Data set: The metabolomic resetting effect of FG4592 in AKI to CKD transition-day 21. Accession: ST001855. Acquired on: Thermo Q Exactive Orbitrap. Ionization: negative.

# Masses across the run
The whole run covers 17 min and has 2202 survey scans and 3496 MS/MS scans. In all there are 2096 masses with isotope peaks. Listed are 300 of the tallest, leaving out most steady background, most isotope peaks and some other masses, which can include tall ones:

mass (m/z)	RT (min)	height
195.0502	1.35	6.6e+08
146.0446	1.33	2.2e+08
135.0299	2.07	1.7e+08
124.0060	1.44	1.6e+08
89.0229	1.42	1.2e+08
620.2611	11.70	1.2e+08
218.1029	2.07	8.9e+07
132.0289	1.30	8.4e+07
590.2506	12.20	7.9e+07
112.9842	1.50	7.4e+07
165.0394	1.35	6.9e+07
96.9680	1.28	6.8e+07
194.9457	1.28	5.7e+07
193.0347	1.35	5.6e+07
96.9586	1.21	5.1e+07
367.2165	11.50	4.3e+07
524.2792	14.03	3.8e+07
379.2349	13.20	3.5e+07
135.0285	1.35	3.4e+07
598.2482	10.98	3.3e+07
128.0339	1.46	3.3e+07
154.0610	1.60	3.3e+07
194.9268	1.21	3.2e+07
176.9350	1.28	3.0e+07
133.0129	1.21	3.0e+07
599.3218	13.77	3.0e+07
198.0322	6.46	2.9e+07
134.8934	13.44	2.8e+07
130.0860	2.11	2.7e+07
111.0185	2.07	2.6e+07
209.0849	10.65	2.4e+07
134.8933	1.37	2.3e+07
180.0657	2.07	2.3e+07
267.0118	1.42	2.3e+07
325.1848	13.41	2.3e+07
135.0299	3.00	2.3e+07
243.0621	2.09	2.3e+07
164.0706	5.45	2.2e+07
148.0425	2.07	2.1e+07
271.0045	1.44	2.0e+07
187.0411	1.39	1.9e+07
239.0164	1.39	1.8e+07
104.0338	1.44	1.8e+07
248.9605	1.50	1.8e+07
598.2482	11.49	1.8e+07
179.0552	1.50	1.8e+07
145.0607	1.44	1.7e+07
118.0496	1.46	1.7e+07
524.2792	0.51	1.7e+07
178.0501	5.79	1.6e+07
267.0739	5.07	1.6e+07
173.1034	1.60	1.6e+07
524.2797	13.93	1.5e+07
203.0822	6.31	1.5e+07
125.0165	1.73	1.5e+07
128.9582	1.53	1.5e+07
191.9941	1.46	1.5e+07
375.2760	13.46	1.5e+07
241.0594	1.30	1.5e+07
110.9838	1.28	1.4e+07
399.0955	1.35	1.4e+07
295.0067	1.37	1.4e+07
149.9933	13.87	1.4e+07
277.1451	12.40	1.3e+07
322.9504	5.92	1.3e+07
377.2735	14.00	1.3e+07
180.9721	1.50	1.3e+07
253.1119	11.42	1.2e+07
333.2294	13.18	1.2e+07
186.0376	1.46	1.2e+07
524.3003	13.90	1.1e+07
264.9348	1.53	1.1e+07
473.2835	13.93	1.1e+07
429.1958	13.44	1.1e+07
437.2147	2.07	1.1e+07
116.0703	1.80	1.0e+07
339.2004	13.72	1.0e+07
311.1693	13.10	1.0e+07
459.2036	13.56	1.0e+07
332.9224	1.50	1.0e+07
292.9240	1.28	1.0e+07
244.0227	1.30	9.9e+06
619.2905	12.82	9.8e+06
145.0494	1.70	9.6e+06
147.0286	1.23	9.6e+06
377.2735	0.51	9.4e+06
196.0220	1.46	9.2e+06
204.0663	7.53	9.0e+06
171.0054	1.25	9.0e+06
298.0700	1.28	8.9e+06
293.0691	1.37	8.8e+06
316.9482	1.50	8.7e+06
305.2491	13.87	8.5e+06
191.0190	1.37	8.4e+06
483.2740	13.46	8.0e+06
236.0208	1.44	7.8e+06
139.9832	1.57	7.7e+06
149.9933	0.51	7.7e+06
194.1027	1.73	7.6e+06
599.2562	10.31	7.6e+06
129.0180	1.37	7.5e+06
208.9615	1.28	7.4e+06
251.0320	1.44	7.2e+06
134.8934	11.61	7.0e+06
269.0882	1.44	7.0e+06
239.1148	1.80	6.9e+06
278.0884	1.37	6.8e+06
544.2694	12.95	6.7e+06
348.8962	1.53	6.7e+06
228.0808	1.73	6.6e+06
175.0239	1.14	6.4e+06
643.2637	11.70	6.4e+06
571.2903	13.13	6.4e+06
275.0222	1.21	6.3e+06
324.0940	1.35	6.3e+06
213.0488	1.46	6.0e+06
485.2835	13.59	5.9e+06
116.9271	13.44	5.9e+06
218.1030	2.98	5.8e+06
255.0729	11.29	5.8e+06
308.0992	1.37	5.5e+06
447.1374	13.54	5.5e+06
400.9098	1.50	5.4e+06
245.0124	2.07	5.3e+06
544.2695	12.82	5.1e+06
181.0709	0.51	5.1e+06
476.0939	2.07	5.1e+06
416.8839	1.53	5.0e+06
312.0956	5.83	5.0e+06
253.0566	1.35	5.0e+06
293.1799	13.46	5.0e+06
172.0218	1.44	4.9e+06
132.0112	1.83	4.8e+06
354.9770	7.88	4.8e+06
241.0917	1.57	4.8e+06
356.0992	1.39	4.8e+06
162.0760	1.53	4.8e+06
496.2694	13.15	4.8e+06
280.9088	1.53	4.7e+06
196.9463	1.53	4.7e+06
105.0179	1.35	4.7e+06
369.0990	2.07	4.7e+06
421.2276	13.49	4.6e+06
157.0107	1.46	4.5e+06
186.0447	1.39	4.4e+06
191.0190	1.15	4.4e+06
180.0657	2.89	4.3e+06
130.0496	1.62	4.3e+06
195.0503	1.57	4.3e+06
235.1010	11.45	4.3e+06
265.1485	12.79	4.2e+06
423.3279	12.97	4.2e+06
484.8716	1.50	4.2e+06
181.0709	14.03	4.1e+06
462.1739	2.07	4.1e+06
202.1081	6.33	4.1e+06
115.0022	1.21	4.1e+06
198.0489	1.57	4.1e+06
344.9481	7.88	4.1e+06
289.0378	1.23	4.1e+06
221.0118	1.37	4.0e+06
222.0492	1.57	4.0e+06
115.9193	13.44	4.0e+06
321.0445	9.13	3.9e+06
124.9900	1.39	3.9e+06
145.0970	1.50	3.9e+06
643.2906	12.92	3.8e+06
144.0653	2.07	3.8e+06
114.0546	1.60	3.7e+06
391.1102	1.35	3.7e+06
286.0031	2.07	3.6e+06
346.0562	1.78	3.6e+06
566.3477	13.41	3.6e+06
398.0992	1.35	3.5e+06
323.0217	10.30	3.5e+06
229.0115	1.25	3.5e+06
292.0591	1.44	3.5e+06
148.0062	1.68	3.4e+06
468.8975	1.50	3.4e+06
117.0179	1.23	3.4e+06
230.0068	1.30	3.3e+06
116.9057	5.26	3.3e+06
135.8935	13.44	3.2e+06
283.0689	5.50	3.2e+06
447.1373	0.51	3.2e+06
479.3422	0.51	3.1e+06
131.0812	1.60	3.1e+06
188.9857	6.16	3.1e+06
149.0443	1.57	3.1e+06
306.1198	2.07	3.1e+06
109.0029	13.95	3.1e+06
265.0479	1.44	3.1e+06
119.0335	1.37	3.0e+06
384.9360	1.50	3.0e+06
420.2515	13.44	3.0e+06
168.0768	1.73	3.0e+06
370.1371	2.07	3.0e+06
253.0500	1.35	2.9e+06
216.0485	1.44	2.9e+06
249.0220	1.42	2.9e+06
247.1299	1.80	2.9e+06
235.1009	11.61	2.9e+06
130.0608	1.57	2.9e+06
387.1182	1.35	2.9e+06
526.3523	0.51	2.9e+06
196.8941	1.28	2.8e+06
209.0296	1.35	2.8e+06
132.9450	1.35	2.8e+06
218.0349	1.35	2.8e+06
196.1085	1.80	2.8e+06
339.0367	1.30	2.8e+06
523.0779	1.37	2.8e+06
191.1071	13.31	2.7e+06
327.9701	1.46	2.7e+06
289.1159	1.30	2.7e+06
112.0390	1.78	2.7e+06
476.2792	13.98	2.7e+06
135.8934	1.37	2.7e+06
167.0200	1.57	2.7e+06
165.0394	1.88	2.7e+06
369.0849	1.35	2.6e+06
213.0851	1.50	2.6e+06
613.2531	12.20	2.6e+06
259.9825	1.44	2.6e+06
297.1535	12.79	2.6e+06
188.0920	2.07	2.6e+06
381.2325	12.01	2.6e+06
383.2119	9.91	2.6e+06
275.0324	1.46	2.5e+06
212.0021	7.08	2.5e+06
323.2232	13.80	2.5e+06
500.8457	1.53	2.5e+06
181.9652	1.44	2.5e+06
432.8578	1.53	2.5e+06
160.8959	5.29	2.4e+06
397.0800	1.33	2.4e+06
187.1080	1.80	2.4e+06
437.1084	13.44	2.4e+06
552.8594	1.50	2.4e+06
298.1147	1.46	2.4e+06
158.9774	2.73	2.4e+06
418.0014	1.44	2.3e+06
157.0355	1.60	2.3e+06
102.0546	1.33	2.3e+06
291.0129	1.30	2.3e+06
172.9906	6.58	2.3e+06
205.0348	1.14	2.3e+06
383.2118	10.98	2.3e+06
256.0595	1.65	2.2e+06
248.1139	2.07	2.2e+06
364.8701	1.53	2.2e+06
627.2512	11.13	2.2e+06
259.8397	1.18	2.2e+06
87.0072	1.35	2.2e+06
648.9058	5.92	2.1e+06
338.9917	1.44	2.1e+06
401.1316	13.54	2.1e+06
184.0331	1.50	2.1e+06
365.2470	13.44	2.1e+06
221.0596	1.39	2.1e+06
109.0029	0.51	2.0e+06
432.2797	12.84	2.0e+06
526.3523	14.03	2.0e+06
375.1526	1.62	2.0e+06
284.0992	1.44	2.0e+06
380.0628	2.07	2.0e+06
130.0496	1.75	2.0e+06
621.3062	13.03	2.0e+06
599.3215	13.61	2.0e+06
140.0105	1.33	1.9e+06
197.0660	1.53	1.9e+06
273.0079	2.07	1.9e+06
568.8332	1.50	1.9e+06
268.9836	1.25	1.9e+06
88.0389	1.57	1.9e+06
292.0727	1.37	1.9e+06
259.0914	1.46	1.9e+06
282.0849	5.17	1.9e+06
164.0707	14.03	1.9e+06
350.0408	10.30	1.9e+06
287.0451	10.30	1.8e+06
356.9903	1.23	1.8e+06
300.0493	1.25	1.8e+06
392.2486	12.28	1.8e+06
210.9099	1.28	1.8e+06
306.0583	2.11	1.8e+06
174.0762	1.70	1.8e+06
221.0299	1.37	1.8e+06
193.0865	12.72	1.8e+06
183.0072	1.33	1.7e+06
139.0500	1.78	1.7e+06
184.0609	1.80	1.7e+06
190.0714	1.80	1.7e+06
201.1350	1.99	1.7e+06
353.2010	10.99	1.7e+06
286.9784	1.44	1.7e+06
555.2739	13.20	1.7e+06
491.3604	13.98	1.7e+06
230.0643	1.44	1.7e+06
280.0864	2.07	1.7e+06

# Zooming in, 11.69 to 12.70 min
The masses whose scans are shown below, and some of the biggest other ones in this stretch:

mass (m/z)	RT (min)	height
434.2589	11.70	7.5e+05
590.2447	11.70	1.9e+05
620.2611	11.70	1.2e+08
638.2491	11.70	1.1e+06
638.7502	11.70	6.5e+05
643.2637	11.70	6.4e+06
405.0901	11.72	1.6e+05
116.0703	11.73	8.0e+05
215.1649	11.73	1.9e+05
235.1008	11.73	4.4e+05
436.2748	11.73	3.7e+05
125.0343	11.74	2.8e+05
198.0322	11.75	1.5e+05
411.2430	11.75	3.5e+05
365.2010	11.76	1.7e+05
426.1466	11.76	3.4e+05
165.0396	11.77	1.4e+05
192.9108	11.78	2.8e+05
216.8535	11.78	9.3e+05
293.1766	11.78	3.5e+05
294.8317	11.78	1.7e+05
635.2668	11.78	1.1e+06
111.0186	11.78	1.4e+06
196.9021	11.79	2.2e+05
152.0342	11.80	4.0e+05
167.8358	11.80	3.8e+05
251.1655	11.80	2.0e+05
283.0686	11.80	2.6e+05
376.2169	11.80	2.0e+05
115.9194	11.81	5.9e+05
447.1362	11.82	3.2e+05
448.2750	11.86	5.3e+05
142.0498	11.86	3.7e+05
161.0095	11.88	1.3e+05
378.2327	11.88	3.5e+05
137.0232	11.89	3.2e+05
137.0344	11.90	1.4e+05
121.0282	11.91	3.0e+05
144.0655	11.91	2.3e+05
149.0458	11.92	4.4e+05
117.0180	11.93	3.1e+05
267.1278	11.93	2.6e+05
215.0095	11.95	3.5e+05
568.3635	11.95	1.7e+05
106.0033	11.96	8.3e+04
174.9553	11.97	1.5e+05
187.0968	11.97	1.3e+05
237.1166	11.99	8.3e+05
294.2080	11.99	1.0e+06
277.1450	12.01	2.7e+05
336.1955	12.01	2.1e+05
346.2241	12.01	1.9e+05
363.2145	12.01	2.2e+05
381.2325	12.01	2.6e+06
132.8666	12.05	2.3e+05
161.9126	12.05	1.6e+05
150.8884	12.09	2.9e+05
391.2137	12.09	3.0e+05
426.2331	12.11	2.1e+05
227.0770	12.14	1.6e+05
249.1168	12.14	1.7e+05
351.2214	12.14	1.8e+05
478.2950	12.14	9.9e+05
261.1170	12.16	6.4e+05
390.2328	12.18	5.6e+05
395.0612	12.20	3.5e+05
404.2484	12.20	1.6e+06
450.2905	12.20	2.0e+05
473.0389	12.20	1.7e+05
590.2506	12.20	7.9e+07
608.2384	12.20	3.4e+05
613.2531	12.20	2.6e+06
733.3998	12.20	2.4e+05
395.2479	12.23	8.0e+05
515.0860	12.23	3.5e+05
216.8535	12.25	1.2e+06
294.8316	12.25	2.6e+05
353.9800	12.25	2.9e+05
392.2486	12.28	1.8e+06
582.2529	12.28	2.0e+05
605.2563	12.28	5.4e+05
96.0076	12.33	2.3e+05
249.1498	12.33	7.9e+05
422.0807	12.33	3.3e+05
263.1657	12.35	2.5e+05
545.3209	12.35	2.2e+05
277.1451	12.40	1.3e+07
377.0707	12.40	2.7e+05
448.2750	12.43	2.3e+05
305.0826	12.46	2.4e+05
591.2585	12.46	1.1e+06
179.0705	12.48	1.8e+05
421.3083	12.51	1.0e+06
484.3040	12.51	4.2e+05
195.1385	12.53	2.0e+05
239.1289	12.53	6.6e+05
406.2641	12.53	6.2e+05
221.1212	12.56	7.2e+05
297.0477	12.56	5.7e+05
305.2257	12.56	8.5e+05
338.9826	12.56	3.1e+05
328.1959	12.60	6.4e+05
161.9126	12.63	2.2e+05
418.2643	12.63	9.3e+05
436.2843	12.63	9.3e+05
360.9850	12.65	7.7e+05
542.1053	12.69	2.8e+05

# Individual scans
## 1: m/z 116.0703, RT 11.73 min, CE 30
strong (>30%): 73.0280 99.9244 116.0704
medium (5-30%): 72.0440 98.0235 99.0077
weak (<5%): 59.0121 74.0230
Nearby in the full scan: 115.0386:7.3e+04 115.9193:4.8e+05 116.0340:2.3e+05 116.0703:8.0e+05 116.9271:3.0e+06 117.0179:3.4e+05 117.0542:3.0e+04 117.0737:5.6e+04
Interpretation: Likely formula C5H11NO2 ([M-H]-, ion C5H10NO2-).

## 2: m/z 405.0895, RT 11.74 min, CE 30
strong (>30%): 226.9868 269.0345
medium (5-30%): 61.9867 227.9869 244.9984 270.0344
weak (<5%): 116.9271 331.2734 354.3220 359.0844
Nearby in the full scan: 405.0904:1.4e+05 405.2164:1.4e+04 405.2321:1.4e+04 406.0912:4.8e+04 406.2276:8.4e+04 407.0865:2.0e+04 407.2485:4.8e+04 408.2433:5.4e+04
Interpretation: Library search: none. Formula candidates: C13H17N4O11-, score 0.23.

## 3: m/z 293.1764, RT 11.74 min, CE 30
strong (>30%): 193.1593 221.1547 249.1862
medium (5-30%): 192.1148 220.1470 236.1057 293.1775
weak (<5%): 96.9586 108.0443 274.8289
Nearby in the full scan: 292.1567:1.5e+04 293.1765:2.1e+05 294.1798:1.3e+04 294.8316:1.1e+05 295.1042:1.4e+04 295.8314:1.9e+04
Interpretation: Likely formula C17H26O4 ([M-H]-, ion C17H25O4-). (p = 0.82).
Peak formulas, by exact mass: 249.1862: C16H25O2-; 221.1547: C14H21O2-; 193.1593: C13H21O-

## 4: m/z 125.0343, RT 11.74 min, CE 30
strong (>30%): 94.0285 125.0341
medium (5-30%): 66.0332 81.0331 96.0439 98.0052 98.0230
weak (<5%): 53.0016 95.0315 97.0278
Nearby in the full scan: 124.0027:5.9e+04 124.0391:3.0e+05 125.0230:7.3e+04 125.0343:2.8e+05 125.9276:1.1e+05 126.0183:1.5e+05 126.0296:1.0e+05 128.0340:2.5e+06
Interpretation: Likely formula C5H6N2O2 ([M-H]-, ion C5H5N2O2-).

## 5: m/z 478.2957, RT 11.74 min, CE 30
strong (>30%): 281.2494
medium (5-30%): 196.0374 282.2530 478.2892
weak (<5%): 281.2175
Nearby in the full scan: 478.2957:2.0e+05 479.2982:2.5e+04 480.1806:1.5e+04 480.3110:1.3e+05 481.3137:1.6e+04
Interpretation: Ion formula C23H45NO7P-; adduct and structure open.

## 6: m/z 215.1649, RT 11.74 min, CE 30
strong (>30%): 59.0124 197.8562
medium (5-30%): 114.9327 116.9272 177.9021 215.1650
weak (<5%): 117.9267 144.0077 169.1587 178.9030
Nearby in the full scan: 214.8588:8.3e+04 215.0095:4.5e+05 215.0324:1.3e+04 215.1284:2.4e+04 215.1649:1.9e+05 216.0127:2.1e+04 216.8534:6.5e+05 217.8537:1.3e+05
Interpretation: [M-H]- of C12H24O3; a weak lead is 3-hydroxylauric acid, CCCCCCCCCC(O)CC(=O)O or something close to it. (p = 0.67) The spectrum may be mixed.
Peak formulas, by exact mass: 215.1650: C12H23O3- precursor; 59.0124: C2H3O2-

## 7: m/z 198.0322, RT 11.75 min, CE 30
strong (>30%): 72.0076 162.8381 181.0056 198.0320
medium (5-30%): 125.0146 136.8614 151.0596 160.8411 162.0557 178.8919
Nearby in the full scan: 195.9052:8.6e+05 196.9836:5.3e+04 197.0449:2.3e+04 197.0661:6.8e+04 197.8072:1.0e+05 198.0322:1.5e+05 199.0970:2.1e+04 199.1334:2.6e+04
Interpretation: Likely formula C9H10ClNO2 ([M-H]-, ion C9H9ClNO2-). (p = 0.93).
Structure candidates for C9H10ClNO2 [M-H]-, most likely first: 0.36 2-Chloro-phenylalanine, NC(Cc1ccccc1Cl)C(=O)O; 0.28 Fenclonine, NC(Cc1ccc(Cl)cc1)C(=O)O; 0.05 3-chloro-phenylalanine, NC(Cc1cccc(Cl)c1)C(=O)O; 0.31 none of these
Peak formulas, by exact mass: 198.0320: C9H9ClNO2- precursor; 181.0056: C9H6ClO2-; 162.0557: C9H8NO2-; 125.0146: C7H6Cl-; 72.0076: C2H2NO2-

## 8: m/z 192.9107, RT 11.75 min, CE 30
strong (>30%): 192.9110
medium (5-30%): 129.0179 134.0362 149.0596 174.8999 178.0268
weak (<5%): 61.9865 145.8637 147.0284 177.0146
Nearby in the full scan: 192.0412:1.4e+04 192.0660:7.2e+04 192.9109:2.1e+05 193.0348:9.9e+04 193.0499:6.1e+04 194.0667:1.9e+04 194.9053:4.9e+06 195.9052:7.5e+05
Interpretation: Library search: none. No confident formula. Losses from the precursor: H2O to 174.8999.

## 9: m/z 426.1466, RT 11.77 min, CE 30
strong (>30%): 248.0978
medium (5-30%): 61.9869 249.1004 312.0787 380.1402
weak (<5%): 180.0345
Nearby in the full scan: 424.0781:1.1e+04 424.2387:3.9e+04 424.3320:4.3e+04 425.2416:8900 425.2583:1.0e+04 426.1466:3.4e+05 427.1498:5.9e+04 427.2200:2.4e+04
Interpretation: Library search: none. Formula candidates: C22H24N3O4S-, score 0.48.

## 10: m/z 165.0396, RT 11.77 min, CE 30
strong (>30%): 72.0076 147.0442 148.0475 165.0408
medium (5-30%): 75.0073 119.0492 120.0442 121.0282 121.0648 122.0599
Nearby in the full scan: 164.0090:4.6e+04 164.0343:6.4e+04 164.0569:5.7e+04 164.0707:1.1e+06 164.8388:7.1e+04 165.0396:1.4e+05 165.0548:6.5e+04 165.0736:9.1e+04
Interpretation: Ion formula C5H9O6-; adduct and structure open. The spectrum may be mixed.

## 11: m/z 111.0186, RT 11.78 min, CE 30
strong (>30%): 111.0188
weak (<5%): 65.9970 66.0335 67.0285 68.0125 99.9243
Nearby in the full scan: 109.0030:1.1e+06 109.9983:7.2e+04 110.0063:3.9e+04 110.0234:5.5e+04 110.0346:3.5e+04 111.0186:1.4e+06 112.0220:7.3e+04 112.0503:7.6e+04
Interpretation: Likely formula C4H4N2O2 ([M-H]-, ion C4H3N2O2-). (p = 0.84).
Structure candidates for C4H4N2O2 [M-H]-, most likely first: 0.14 4-hydroxy-1H-pyrimidin-6-one, O=c1cc(O)nc[nH]1; 0.10 Uracil, O=c1cc[nH]c(=O)[nH]1; 0.76 none of these
Peak formulas, by exact mass: 111.0188: C4H3N2O2- precursor; 68.0125: C3H2NO-; 67.0285: C3H3N2-; 65.9970: C3NO-

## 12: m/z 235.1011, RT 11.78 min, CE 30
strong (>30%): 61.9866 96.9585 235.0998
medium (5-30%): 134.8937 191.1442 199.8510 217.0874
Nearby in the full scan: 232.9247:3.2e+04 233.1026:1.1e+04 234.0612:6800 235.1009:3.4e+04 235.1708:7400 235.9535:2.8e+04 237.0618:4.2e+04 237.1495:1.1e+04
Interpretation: Best ion formula, uncertain: C10H19O4S-. This scan alone may not settle the call. (p = 0.74).
Peak formulas, by exact mass: 235.0998: C10H19O4S- precursor; 217.0874: C10H17O3S-; 96.9585: HO4S-

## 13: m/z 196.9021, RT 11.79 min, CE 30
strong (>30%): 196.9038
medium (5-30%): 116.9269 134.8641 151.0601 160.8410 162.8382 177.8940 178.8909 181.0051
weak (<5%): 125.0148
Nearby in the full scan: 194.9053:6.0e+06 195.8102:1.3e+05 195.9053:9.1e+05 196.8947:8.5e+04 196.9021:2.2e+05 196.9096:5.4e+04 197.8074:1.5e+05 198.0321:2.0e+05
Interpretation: Likely inorganic or metal-containing ion. (p = 0.65) The spectrum may be mixed.

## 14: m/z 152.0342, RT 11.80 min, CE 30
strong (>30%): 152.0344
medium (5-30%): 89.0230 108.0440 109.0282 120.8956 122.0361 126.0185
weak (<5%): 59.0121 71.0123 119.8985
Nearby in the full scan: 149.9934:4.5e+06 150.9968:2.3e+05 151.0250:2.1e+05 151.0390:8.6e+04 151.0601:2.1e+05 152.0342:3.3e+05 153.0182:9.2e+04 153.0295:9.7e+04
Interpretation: Best ion formula, uncertain: C7H6NO3-.

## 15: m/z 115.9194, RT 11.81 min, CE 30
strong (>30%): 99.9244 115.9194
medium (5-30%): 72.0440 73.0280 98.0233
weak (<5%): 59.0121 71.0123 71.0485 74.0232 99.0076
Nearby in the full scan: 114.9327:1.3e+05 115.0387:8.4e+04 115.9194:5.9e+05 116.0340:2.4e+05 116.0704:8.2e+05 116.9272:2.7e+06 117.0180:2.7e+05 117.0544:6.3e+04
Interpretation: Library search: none. No confident formula. The spectrum may be mixed.

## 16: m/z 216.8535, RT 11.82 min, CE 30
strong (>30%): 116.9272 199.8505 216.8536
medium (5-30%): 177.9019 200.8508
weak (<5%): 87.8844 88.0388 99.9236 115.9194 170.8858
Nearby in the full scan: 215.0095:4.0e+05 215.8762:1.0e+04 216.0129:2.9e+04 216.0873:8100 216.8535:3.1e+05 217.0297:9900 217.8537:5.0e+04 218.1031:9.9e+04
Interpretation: Likely inorganic or metal-containing ion. (p = 0.80)

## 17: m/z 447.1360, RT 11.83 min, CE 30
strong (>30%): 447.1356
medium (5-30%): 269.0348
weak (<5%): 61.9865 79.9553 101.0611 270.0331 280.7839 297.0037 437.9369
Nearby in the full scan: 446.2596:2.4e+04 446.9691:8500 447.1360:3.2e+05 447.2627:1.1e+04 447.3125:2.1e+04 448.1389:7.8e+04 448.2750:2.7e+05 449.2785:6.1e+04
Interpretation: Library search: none. Formula candidates: C14H28N2O12P-, score 0.18; C16H23N4O11-, score 0.18.

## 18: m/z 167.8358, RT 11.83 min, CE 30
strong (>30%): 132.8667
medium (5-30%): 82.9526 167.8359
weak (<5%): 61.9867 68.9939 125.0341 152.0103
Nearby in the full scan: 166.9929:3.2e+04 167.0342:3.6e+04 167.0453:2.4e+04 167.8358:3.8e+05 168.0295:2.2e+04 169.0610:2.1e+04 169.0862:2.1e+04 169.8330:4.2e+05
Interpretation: Likely inorganic or metal-containing ion. (p = 0.80)

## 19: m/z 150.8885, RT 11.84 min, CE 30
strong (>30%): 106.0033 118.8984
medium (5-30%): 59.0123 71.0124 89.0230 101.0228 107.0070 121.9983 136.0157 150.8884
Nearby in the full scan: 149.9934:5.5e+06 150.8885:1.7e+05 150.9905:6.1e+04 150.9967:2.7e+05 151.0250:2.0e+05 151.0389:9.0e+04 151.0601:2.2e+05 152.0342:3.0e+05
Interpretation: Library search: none. No confident formula. The spectrum may be mixed.

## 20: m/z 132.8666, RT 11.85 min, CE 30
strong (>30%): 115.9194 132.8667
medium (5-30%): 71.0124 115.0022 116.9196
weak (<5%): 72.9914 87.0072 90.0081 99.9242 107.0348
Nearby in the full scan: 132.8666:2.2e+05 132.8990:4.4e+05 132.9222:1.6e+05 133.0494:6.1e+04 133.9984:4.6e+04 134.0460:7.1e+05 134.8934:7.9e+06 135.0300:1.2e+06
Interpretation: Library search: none. No confident formula. The spectrum may be mixed.

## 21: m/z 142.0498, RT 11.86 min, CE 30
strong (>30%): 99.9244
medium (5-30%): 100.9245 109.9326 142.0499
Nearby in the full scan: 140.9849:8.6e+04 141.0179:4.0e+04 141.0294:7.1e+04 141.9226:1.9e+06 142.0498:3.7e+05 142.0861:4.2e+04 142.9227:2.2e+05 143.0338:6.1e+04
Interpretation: Likely inorganic or metal-containing ion. (p = 0.80) The spectrum may be mixed.

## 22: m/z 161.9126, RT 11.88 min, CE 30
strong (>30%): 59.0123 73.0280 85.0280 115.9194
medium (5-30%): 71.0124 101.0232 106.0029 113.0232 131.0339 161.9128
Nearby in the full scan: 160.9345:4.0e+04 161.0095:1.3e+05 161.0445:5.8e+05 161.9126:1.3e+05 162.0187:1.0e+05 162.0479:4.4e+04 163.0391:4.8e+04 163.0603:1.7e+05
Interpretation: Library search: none. No confident formula. The spectrum may be mixed.

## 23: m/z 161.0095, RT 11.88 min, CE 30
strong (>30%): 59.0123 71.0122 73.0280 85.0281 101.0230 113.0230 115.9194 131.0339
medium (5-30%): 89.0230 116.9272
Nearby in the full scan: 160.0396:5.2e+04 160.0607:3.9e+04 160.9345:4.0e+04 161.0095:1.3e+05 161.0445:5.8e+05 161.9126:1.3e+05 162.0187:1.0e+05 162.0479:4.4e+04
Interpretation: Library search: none. No confident formula. Low-mass fragments fit 89.0230 C3H5O3-, 73.0280 C3H5O2-, 71.0122 C3H3O2-, 59.0123 C2H3O2-. The spectrum may be mixed.

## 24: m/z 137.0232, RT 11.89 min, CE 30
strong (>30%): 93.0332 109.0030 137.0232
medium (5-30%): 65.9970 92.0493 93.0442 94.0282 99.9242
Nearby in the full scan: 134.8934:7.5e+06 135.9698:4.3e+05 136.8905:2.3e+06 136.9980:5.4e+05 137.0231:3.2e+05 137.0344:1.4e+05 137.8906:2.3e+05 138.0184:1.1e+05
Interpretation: Best ion formula, uncertain: C7H5O3-. This scan alone may not settle the call. The spectrum may be mixed.

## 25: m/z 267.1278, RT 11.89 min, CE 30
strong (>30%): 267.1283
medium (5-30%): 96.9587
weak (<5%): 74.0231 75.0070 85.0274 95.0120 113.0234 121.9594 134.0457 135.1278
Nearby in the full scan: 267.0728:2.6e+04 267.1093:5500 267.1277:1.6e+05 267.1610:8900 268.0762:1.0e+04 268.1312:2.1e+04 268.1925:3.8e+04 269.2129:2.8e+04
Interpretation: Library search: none. Formula candidates: C11H23O5S-, score 0.11. Low-mass fragments fit 75.0070 C2H3O3-, 74.0231 C2H4NO2-.

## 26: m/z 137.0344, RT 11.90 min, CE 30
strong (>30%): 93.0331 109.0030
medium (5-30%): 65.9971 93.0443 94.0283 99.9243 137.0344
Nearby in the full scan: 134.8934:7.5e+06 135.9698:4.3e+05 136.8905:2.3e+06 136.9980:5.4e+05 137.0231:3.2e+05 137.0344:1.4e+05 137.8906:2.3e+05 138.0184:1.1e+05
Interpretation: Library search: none. Formula candidates: C6H5N2O2-, score 0.93. The first would be C6H6N2O2 as [M-H]-. Assuming C6H5N2O2-: assigned ions: 109.0030 C4HN2O2-, 94.0283 C5H4NO-, 93.0443 C5H5N2-, 65.9971 C3NO-. Losses from the precursor: C2H4 to 109.0030. The spectrum may be mixed.

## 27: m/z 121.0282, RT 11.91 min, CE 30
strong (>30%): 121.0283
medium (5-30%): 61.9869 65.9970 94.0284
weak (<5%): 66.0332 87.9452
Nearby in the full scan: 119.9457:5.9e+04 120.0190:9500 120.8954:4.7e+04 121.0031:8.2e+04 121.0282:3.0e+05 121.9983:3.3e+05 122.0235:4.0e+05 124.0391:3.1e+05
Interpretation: Best ion formula, uncertain: C7H5O2-.

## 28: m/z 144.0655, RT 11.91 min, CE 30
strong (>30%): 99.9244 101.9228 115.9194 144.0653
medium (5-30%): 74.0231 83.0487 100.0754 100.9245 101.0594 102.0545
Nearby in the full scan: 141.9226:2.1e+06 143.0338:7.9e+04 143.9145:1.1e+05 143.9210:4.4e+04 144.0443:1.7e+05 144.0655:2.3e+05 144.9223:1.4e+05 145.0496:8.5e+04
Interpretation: Likely formula C6H11NO3 ([M-H]-, ion C6H10NO3-). Some main peaks are unassigned, so the spectrum may be mixed. The spectrum may be mixed.

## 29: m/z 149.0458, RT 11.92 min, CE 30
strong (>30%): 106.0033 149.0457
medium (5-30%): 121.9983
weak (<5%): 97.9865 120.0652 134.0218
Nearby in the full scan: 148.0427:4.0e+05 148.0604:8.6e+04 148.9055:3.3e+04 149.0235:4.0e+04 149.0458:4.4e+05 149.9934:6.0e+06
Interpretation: Best ion formula, uncertain: C5H9O5-. This ion alone may not settle the call. Some main peaks are unassigned, so the spectrum may be mixed.

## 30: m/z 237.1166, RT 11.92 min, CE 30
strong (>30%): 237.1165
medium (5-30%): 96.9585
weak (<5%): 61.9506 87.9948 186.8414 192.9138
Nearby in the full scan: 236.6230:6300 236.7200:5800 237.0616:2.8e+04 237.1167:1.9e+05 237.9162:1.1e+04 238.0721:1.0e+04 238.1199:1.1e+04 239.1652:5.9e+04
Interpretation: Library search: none. Formula candidates: C10H21O4S-, score 0.24.

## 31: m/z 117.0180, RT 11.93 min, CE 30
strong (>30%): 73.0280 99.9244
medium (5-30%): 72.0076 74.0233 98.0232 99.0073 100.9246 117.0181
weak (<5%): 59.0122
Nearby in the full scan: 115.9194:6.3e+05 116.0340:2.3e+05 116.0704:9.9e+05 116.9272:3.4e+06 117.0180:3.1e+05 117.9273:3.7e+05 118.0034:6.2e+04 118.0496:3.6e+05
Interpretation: Tentatively Succinic acid, O=C(O)CCC(=O)O (C4H6O4, [M-H]-). The spectrum may be mixed.

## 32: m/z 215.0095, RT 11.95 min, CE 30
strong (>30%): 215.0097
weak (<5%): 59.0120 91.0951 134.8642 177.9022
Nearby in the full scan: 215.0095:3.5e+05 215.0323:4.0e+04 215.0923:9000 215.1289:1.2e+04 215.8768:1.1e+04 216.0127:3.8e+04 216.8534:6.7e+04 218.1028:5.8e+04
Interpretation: Likely inorganic or metal-containing ion. (p = 0.80)

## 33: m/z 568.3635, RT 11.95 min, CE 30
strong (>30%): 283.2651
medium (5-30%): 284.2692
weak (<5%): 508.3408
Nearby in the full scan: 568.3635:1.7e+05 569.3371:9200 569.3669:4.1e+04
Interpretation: Ion formula C27H55NO9P-; adduct and structure open.

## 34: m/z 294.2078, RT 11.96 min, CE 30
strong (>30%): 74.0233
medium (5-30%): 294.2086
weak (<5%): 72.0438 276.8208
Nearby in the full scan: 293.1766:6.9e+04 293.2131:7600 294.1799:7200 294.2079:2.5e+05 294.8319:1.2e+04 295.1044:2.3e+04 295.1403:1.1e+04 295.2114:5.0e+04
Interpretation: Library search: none. Formula candidates: C17H28NO3-, score 0.82. The first would be C17H29NO3 as [M-H]-. Low-mass fragments fit 74.0233 C2H4NO2-.

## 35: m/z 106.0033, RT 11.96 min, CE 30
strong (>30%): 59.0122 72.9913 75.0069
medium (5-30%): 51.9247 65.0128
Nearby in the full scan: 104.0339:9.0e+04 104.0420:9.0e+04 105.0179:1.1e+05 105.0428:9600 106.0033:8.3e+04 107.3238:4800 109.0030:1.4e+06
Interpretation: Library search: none. No confident formula.

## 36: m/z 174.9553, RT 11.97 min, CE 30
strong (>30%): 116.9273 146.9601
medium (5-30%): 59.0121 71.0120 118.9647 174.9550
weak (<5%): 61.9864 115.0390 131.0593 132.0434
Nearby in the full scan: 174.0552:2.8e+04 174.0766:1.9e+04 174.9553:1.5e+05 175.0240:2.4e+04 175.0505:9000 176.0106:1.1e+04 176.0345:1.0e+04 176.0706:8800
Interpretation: Likely inorganic or metal-containing ion. (p = 0.80)

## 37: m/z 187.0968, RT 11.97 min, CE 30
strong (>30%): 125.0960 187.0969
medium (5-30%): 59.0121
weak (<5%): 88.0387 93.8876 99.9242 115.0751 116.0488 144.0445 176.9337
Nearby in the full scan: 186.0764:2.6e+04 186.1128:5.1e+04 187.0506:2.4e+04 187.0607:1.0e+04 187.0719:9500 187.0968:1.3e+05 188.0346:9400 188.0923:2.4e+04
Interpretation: Tentatively Azelaic acid, O=C(O)CCCCCCCC(=O)O (C9H16O4, [M-H]-). (p = 0.53).
Structure candidates for C9H16O4 [M-H]-, most likely first: 0.53 Azelaic acid, O=C(O)CCCCCCCC(=O)O; 0.06 3-ethylheptanedioic acid, CCC(CCCC(=O)O)CC(=O)O; 0.05 3,4-dimethylheptanedioic acid, CC(CCC(=O)O)C(C)CC(=O)O; 0.36 none of these
Peak formulas, by exact mass: 187.0969: C9H15O4- precursor; 125.0960: C8H13O-; 115.0751: C6H11O2-; 59.0121: C2H3O2-

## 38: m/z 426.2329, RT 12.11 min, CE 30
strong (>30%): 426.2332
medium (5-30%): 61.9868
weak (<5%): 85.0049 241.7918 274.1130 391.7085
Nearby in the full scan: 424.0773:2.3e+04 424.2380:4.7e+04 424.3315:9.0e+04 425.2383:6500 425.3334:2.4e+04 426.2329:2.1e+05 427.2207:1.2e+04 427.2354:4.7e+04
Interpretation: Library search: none. No confident formula.

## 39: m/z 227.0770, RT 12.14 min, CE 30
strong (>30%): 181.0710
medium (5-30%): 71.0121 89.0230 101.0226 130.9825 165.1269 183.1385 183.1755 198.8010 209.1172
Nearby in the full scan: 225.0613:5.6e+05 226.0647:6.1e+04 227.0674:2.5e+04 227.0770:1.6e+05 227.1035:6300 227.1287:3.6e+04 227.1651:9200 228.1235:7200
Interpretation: Ion formula C7H15O8-; adduct and structure open. (p = 0.98).
Peak formulas, by exact mass: 181.0710: C6H13O6-; 101.0226: C4H5O3-; 89.0230: C3H5O3-; 71.0121: C3H3O2-

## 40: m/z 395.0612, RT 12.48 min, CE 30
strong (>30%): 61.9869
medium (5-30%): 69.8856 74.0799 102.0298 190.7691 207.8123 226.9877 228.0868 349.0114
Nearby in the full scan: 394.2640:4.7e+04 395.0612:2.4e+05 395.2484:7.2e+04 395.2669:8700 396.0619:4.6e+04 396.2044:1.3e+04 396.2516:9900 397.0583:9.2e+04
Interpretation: Likely inorganic or metal-containing ion. This scan alone may not settle the call. (p = 0.78)

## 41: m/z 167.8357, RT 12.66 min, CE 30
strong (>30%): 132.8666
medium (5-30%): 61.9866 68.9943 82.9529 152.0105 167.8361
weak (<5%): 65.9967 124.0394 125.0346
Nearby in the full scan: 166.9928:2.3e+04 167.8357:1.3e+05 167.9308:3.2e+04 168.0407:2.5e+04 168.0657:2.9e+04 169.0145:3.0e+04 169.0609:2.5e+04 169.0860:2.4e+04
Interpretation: Likely inorganic or metal-containing ion. (p = 0.80) The spectrum may be mixed.

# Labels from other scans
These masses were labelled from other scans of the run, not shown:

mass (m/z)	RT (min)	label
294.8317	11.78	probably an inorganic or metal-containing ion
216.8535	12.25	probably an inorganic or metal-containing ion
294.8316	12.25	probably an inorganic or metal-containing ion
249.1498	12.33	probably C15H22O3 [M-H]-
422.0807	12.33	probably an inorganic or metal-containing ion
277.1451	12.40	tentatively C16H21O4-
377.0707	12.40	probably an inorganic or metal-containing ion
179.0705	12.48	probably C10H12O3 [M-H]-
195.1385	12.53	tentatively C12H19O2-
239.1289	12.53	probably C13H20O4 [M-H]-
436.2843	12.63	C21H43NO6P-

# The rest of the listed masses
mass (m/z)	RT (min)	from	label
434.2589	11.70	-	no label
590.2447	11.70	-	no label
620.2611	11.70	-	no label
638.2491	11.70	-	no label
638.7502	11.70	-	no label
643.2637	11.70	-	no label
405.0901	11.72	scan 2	no label
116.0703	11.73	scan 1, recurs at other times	probably C5H11NO2 [M-H]- (perhaps background, or a peak's tail)
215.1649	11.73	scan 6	tentatively 3-hydroxylauric acid or an isomer, C12H24O3 [M-H]- (the spectrum may be mixed)
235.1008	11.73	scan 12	tentatively C10H19O4S-
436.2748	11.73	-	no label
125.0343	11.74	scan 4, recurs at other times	probably C5H6N2O2 [M-H]- (perhaps background, or a peak's tail)
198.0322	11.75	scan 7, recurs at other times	probably C9H10ClNO2 [M-H]- (perhaps background, or a peak's tail)
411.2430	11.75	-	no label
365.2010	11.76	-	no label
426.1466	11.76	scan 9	no label
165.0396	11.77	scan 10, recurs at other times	probably C5H9O6- (the spectrum may be mixed) (perhaps background, or a peak's tail)
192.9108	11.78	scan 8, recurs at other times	no label (perhaps background, or a peak's tail)
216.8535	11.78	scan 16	probably an inorganic or metal-containing ion
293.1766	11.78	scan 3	probably C17H26O4 [M-H]-
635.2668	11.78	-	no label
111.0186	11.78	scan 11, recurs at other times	probably C4H4N2O2 [M-H]- (perhaps background, or a peak's tail)
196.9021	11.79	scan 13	probably an inorganic or metal-containing ion
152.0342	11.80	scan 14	tentatively C7H6NO3-
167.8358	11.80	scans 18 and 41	probably an inorganic or metal-containing ion
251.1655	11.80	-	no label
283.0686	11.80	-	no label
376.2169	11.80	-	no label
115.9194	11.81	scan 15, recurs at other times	no label (perhaps background, or a peak's tail)
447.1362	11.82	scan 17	no label
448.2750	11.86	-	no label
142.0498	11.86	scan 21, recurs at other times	probably an inorganic or metal-containing ion (perhaps background, or a peak's tail)
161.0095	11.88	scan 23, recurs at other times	no label (perhaps background, or a peak's tail)
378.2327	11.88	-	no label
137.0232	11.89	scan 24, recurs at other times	tentatively C7H5O3- (the spectrum may be mixed) (perhaps background, or a peak's tail)
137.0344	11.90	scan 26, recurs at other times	no label (perhaps background, or a peak's tail)
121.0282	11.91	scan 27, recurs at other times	tentatively C7H5O2- (perhaps background, or a peak's tail)
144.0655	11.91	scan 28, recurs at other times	probably C6H11NO3 [M-H]- (the spectrum may be mixed) (perhaps background, or a peak's tail)
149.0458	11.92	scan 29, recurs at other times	tentatively C5H9O5- (the spectrum may be mixed) (perhaps background, or a peak's tail)
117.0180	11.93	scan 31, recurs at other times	tentatively Succinic acid, C4H6O4 [M-H]- (the spectrum may be mixed) (perhaps background, or a peak's tail)
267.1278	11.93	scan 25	no label
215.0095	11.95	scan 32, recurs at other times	probably an inorganic or metal-containing ion (perhaps background, or a peak's tail)
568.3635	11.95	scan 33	probably C27H55NO9P-
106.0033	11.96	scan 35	no label
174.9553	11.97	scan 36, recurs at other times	probably an inorganic or metal-containing ion (perhaps background, or a peak's tail)
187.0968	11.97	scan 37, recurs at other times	tentatively Azelaic acid, C9H16O4 [M-H]- (perhaps background, or a peak's tail)
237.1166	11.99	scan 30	no label
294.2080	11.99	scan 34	no label
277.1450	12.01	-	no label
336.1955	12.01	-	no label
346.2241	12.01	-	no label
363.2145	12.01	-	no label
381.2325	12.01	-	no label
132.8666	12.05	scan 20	no label
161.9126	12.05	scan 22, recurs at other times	no label (perhaps background, or a peak's tail)
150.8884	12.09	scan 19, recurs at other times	no label (perhaps background, or a peak's tail)
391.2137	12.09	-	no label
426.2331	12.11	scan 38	no label
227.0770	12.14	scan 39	C7H15O8-
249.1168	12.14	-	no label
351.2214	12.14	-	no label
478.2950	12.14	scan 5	probably C23H45NO7P-
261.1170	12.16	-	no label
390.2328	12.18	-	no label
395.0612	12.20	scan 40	probably an inorganic or metal-containing ion
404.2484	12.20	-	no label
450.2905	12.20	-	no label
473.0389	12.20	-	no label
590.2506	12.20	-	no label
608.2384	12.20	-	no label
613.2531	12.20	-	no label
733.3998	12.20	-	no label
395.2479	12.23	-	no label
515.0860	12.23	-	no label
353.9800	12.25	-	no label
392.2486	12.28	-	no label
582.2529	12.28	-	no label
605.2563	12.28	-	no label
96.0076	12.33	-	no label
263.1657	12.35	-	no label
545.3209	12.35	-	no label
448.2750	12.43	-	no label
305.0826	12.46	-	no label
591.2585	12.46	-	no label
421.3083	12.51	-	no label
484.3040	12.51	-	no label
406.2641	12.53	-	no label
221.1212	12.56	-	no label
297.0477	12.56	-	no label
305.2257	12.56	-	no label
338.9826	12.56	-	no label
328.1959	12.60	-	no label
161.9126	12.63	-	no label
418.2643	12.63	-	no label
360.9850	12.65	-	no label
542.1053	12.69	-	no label